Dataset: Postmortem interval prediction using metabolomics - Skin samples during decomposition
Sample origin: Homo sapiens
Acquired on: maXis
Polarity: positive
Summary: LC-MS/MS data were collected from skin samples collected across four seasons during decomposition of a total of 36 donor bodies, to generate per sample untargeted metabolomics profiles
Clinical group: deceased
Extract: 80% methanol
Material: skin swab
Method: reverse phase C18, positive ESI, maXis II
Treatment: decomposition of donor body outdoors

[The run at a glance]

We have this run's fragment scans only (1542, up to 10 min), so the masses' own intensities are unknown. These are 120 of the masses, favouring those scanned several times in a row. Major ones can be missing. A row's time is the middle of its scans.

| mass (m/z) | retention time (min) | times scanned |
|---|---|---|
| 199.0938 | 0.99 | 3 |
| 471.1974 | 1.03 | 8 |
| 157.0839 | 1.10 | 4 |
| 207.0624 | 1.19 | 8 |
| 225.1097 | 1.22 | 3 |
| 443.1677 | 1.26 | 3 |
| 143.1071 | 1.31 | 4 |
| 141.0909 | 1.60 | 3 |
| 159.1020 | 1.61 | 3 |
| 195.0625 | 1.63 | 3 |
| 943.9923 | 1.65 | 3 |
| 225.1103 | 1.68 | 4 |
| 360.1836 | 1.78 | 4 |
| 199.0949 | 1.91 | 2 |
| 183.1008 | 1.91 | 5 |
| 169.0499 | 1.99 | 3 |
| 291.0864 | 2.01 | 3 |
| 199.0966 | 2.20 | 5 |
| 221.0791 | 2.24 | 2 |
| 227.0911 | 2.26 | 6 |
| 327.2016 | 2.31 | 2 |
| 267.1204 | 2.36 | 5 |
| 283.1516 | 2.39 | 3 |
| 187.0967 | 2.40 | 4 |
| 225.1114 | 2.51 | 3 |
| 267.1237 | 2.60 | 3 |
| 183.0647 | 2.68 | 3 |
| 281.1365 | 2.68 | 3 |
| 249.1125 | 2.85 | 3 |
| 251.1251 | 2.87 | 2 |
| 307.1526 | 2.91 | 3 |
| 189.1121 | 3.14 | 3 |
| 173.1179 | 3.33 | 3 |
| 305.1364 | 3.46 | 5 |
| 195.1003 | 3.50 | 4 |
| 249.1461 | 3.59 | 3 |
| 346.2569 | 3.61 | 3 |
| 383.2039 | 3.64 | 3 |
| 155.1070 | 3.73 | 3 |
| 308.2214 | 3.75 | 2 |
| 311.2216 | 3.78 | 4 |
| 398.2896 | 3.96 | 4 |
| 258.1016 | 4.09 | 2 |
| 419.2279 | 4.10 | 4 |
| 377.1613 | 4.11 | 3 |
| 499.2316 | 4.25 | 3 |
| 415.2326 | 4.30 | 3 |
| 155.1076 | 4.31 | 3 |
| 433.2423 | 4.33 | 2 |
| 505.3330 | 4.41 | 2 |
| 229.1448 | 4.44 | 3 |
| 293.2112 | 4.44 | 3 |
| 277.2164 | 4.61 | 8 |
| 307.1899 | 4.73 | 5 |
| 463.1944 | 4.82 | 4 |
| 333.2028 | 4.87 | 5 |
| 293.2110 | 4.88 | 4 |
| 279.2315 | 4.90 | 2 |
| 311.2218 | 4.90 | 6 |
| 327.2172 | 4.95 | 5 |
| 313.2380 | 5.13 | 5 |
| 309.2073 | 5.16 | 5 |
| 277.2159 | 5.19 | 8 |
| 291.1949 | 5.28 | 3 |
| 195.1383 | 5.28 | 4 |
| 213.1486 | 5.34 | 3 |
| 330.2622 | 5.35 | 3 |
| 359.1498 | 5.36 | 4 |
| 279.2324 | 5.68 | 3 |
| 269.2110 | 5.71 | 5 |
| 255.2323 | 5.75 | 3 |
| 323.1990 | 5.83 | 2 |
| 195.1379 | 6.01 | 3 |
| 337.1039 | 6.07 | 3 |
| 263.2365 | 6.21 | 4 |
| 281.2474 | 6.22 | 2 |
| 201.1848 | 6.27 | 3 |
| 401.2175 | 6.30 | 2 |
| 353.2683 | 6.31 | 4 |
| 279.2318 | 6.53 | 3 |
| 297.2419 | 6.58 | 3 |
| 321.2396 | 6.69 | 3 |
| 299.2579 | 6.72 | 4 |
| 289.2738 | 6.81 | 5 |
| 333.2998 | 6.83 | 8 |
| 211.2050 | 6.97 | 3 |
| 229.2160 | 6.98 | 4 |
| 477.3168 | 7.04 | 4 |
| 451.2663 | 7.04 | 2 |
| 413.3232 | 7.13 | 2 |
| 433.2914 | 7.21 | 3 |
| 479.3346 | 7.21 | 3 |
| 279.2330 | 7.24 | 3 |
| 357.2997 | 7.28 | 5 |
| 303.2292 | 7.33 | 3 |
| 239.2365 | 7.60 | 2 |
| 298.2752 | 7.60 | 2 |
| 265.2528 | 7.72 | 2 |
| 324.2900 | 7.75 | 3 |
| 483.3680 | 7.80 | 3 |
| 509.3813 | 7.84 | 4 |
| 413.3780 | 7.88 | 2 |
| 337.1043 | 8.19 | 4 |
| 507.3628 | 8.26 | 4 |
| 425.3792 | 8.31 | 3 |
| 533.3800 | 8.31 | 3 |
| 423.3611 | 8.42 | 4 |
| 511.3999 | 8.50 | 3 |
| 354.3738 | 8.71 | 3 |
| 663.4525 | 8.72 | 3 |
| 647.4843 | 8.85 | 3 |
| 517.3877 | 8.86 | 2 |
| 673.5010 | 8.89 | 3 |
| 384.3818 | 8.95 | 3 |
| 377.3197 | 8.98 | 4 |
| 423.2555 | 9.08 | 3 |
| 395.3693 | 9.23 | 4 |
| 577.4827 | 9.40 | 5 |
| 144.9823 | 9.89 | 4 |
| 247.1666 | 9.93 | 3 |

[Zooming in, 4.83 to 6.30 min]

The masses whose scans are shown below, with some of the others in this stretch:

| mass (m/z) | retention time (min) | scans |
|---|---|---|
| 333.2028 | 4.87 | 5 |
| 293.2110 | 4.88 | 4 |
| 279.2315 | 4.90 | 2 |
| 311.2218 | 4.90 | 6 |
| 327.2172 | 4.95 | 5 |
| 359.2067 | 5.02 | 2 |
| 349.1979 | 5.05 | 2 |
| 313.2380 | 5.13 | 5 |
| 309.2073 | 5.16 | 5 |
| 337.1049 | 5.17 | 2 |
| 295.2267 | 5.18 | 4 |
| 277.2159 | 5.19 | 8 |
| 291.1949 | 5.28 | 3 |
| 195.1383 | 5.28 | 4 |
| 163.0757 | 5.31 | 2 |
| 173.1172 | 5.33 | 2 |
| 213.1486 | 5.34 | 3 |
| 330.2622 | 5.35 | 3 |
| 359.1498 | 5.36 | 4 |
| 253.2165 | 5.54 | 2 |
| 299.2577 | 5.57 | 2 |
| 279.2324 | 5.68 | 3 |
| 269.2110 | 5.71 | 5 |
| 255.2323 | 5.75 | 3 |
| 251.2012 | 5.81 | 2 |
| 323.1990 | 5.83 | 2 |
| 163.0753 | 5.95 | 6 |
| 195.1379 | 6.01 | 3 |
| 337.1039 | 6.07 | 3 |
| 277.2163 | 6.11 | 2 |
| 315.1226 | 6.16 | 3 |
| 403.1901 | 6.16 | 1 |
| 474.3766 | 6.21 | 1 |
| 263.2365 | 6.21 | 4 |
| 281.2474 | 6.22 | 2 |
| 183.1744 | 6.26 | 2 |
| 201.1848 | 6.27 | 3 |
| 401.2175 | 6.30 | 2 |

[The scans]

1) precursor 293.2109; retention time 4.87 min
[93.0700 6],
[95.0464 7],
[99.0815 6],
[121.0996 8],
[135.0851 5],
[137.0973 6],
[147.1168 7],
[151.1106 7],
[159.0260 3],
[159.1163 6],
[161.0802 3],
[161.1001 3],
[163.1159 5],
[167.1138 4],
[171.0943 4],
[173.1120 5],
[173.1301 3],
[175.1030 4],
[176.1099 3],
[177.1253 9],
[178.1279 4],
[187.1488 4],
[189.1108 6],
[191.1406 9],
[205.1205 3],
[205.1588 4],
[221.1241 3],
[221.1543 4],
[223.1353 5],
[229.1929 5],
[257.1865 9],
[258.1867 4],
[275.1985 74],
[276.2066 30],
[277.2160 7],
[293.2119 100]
Ion formula C18H29O3+; adduct and structure open. Estimated probability 0.96.

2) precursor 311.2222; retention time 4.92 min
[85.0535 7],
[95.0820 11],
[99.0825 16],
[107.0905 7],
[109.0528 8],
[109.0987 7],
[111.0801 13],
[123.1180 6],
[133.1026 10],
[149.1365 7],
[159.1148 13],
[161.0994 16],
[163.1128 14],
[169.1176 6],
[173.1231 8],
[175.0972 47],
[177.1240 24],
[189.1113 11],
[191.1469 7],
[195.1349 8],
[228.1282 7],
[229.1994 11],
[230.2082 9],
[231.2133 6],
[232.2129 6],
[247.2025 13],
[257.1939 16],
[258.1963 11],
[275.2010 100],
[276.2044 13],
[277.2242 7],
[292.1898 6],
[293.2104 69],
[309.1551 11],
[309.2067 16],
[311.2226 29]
Ion formula C18H31O4+; adduct and structure open. Estimated probability 1.00.

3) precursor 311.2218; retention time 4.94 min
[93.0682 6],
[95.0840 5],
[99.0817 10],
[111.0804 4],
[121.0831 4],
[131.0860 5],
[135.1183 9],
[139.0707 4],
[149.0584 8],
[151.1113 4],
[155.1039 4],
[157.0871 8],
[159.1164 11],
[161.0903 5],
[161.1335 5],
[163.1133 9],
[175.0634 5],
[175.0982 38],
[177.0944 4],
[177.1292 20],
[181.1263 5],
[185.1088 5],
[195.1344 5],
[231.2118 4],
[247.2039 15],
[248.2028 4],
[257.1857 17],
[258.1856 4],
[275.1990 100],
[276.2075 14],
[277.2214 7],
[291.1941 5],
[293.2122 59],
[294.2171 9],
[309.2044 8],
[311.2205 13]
Assigned product ions: 293.2122 C18H29O3+, 275.1990 C18H27O2+. Ion formula C18H31O4+; adduct and structure open. Estimated probability 1.00.

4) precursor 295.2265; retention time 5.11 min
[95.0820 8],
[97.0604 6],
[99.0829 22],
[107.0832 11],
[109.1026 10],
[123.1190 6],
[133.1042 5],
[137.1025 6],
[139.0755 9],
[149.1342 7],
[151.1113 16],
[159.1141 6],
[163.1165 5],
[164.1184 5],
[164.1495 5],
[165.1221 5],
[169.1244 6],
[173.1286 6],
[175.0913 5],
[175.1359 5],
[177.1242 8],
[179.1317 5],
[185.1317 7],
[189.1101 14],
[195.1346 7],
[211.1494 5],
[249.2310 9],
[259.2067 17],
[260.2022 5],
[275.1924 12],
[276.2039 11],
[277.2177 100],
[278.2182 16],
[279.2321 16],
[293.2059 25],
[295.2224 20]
Fragment formulas: 277.2177 C18H29O2+, 259.2067 C18H27O+, 151.1113 C10H15O+, 149.1342 C11H17+, 139.0755 C8H11O2+, 109.1026 C8H13+. Ion formula C18H31O3+; adduct and structure open. Estimated probability 1.00.

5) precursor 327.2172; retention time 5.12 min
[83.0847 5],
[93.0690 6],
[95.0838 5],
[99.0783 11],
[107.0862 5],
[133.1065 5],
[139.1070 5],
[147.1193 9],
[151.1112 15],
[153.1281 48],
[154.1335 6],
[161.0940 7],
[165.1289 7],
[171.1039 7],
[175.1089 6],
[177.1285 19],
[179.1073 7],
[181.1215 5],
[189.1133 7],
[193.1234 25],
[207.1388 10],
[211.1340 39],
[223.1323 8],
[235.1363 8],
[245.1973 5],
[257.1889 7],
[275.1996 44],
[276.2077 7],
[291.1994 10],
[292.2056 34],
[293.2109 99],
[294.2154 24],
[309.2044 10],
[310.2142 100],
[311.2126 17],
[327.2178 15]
Fragments: 211.1340 C12H19O3+, 193.1234 C12H17O2+, 153.1281 C10H17O+. Ion formula C18H31O5+; adduct and structure open. Estimated probability 0.95.

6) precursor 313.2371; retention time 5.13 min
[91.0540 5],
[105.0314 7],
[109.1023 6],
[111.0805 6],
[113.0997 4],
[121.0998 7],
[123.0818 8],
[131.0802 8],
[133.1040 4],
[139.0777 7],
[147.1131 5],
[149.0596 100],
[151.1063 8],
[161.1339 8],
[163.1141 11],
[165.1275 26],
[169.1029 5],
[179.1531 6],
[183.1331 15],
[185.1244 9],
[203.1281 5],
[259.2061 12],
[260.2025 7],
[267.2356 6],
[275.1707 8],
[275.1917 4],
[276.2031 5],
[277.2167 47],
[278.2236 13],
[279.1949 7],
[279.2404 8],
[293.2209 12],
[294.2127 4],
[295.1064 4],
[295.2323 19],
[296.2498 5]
Ion formula C18H33O4+; adduct and structure open. Estimated probability 0.97.

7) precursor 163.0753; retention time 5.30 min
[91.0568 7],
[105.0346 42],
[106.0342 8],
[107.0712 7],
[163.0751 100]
Ion formula C10H11O2+; adduct and structure open. Possibly formed in the source. Estimated probability 1.00.

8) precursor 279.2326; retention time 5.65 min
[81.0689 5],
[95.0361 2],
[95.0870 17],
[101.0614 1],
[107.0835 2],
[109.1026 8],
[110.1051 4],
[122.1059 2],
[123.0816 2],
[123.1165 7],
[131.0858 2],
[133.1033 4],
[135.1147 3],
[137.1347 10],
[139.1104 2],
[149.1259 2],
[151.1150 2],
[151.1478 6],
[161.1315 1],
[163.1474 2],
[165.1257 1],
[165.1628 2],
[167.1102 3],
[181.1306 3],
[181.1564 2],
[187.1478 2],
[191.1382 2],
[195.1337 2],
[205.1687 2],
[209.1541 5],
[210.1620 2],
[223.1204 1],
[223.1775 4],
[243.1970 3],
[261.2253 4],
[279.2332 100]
Ion formula C18H31O2+; adduct and structure open. Estimated probability 0.94.

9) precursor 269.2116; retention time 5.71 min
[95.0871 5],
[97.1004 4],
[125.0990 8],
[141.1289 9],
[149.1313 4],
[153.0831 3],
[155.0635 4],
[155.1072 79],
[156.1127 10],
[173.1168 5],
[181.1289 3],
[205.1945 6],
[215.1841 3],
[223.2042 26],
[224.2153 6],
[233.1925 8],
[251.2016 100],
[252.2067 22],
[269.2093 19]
C16H29O3+; most likely C16H28O3 as [M+H]+. No structure assigned. Estimated probability 0.75.

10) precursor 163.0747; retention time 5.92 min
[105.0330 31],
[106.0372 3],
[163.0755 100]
Ion formula C10H11O2+; adduct and structure open. Possibly formed in the source. Estimated probability 1.00.

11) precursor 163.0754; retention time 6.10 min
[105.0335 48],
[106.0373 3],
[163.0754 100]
Ion formula C10H11O2+; adduct and structure open. Estimated probability 1.00.
Structure candidates, most likely first:
- 38% Allyl benzoate, C=CCOC(=O)c1ccccc1 as [M+H]+
- 11% Benzoylacetone, CC(=O)CC(=O)c1ccccc1 as [M+H]+
- 6% 3-hydroxypropyl benzoate, O=C(OCCCO)c1ccccc1 as [M+H-H2O]+
- 45% none of these

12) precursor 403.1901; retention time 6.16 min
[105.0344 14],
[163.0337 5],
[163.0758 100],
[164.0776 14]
Tentative composition C21H27N2O6+. Estimated probability 0.73.

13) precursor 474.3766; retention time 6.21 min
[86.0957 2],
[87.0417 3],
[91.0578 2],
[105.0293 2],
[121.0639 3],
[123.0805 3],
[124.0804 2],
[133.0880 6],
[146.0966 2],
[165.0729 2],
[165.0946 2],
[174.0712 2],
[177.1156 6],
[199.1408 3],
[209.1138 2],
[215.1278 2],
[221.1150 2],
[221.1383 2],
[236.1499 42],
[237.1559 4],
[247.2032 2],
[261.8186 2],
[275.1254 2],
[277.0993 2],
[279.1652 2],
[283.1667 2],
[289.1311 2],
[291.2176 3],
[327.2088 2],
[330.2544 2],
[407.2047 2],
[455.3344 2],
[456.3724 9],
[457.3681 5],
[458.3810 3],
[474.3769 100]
Fragment formulas: 456.3724 C26H50NO5+, 236.1499 C10H22NO5+. Tentative composition C26H52NO6+. Estimated probability 0.57.

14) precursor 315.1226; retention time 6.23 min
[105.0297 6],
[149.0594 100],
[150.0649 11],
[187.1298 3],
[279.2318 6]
Likely Diethylene glycol dibenzoate, O=C(OCCOCCOC(=O)c1ccccc1)c1ccccc1 (C18H18O5, [M+H]+). A better scan would help confirm this. Estimated probability 0.87.
Structure candidates for C18H18O5 [M+H]+, most likely first:
- 87% Diethylene glycol dibenzoate, O=C(OCCOCCOC(=O)c1ccccc1)c1ccccc1
- 13% none of these

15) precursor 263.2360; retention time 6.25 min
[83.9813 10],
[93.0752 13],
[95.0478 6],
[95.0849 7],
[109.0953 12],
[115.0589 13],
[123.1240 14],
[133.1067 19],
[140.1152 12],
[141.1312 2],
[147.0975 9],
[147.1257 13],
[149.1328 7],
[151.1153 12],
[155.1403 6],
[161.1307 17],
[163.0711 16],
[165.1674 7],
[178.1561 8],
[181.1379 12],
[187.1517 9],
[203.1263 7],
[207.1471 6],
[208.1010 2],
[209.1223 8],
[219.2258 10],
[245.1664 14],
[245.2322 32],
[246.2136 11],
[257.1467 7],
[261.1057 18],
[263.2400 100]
Ion formula C18H31O+; adduct and structure open. A better scan would help confirm this. Much of the strong signal is not assigned to this ion.

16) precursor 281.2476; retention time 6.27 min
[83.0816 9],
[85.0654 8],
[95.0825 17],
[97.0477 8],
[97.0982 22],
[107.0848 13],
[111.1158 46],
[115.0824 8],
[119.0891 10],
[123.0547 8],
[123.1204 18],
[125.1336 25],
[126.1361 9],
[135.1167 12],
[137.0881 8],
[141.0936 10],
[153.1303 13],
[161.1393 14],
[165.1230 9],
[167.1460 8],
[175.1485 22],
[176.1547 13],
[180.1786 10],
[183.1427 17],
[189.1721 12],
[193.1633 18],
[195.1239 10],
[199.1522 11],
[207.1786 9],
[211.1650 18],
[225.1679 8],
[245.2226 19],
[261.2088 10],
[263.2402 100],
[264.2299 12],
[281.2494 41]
Ion formula C18H33O2+; adduct and structure open.

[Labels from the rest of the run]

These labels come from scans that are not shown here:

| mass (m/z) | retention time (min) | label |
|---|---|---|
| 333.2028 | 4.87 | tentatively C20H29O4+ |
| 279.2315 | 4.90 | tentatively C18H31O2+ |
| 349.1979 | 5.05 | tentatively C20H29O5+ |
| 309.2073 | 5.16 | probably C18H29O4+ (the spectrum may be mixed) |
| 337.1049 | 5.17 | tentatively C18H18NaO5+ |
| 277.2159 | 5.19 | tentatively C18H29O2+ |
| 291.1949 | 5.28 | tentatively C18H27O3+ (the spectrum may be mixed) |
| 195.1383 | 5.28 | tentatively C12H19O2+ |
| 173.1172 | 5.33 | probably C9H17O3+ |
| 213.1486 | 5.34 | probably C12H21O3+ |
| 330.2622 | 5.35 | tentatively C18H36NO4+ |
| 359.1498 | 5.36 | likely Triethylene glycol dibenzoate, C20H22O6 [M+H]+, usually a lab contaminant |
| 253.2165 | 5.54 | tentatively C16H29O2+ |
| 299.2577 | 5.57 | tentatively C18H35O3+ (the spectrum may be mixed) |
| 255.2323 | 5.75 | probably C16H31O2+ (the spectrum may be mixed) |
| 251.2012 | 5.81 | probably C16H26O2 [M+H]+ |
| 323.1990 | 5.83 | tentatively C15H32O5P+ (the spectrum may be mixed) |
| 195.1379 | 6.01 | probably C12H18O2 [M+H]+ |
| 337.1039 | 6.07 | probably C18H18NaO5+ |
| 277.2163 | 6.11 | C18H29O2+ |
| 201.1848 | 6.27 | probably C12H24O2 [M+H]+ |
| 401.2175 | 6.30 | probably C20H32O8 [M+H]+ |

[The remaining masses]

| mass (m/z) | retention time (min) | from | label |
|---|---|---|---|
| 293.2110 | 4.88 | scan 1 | C18H29O3+ |
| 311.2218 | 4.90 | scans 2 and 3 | C18H31O4+ |
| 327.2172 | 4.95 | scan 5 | C18H31O5+ |
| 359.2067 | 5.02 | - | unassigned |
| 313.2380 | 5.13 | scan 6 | C18H33O4+ |
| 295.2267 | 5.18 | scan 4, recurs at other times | C18H31O3+ (perhaps background, or a peak's tail) |
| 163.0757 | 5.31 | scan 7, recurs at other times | C10H11O2+ (perhaps background, or a peak's tail) |
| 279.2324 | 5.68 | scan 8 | C18H31O2+ |
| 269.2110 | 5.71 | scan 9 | probably C16H28O3 [M+H]+ |
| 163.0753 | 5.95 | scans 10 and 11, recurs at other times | C10H11O2+ (perhaps background, or a peak's tail) |
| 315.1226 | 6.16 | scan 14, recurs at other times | likely Diethylene glycol dibenzoate, C18H18O5 [M+H]+, usually a lab contaminant (perhaps background, or a peak's tail) |
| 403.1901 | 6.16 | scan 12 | tentatively C21H27N2O6+ |
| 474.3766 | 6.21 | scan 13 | tentatively C26H52NO6+ |
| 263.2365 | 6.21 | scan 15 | probably C18H31O+ (the spectrum may be mixed) |
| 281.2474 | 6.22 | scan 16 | probably C18H33O2+ |
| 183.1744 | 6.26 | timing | probably [M+H-H2O]+ of the molecule that gives 201.1848 (C12H24O2) |

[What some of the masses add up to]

- At 6.27 min, 2 masses probably come from one molecule, C12H24O2: 201.1848 [M+H]+ and 183.1744 [M+H-H2O]+.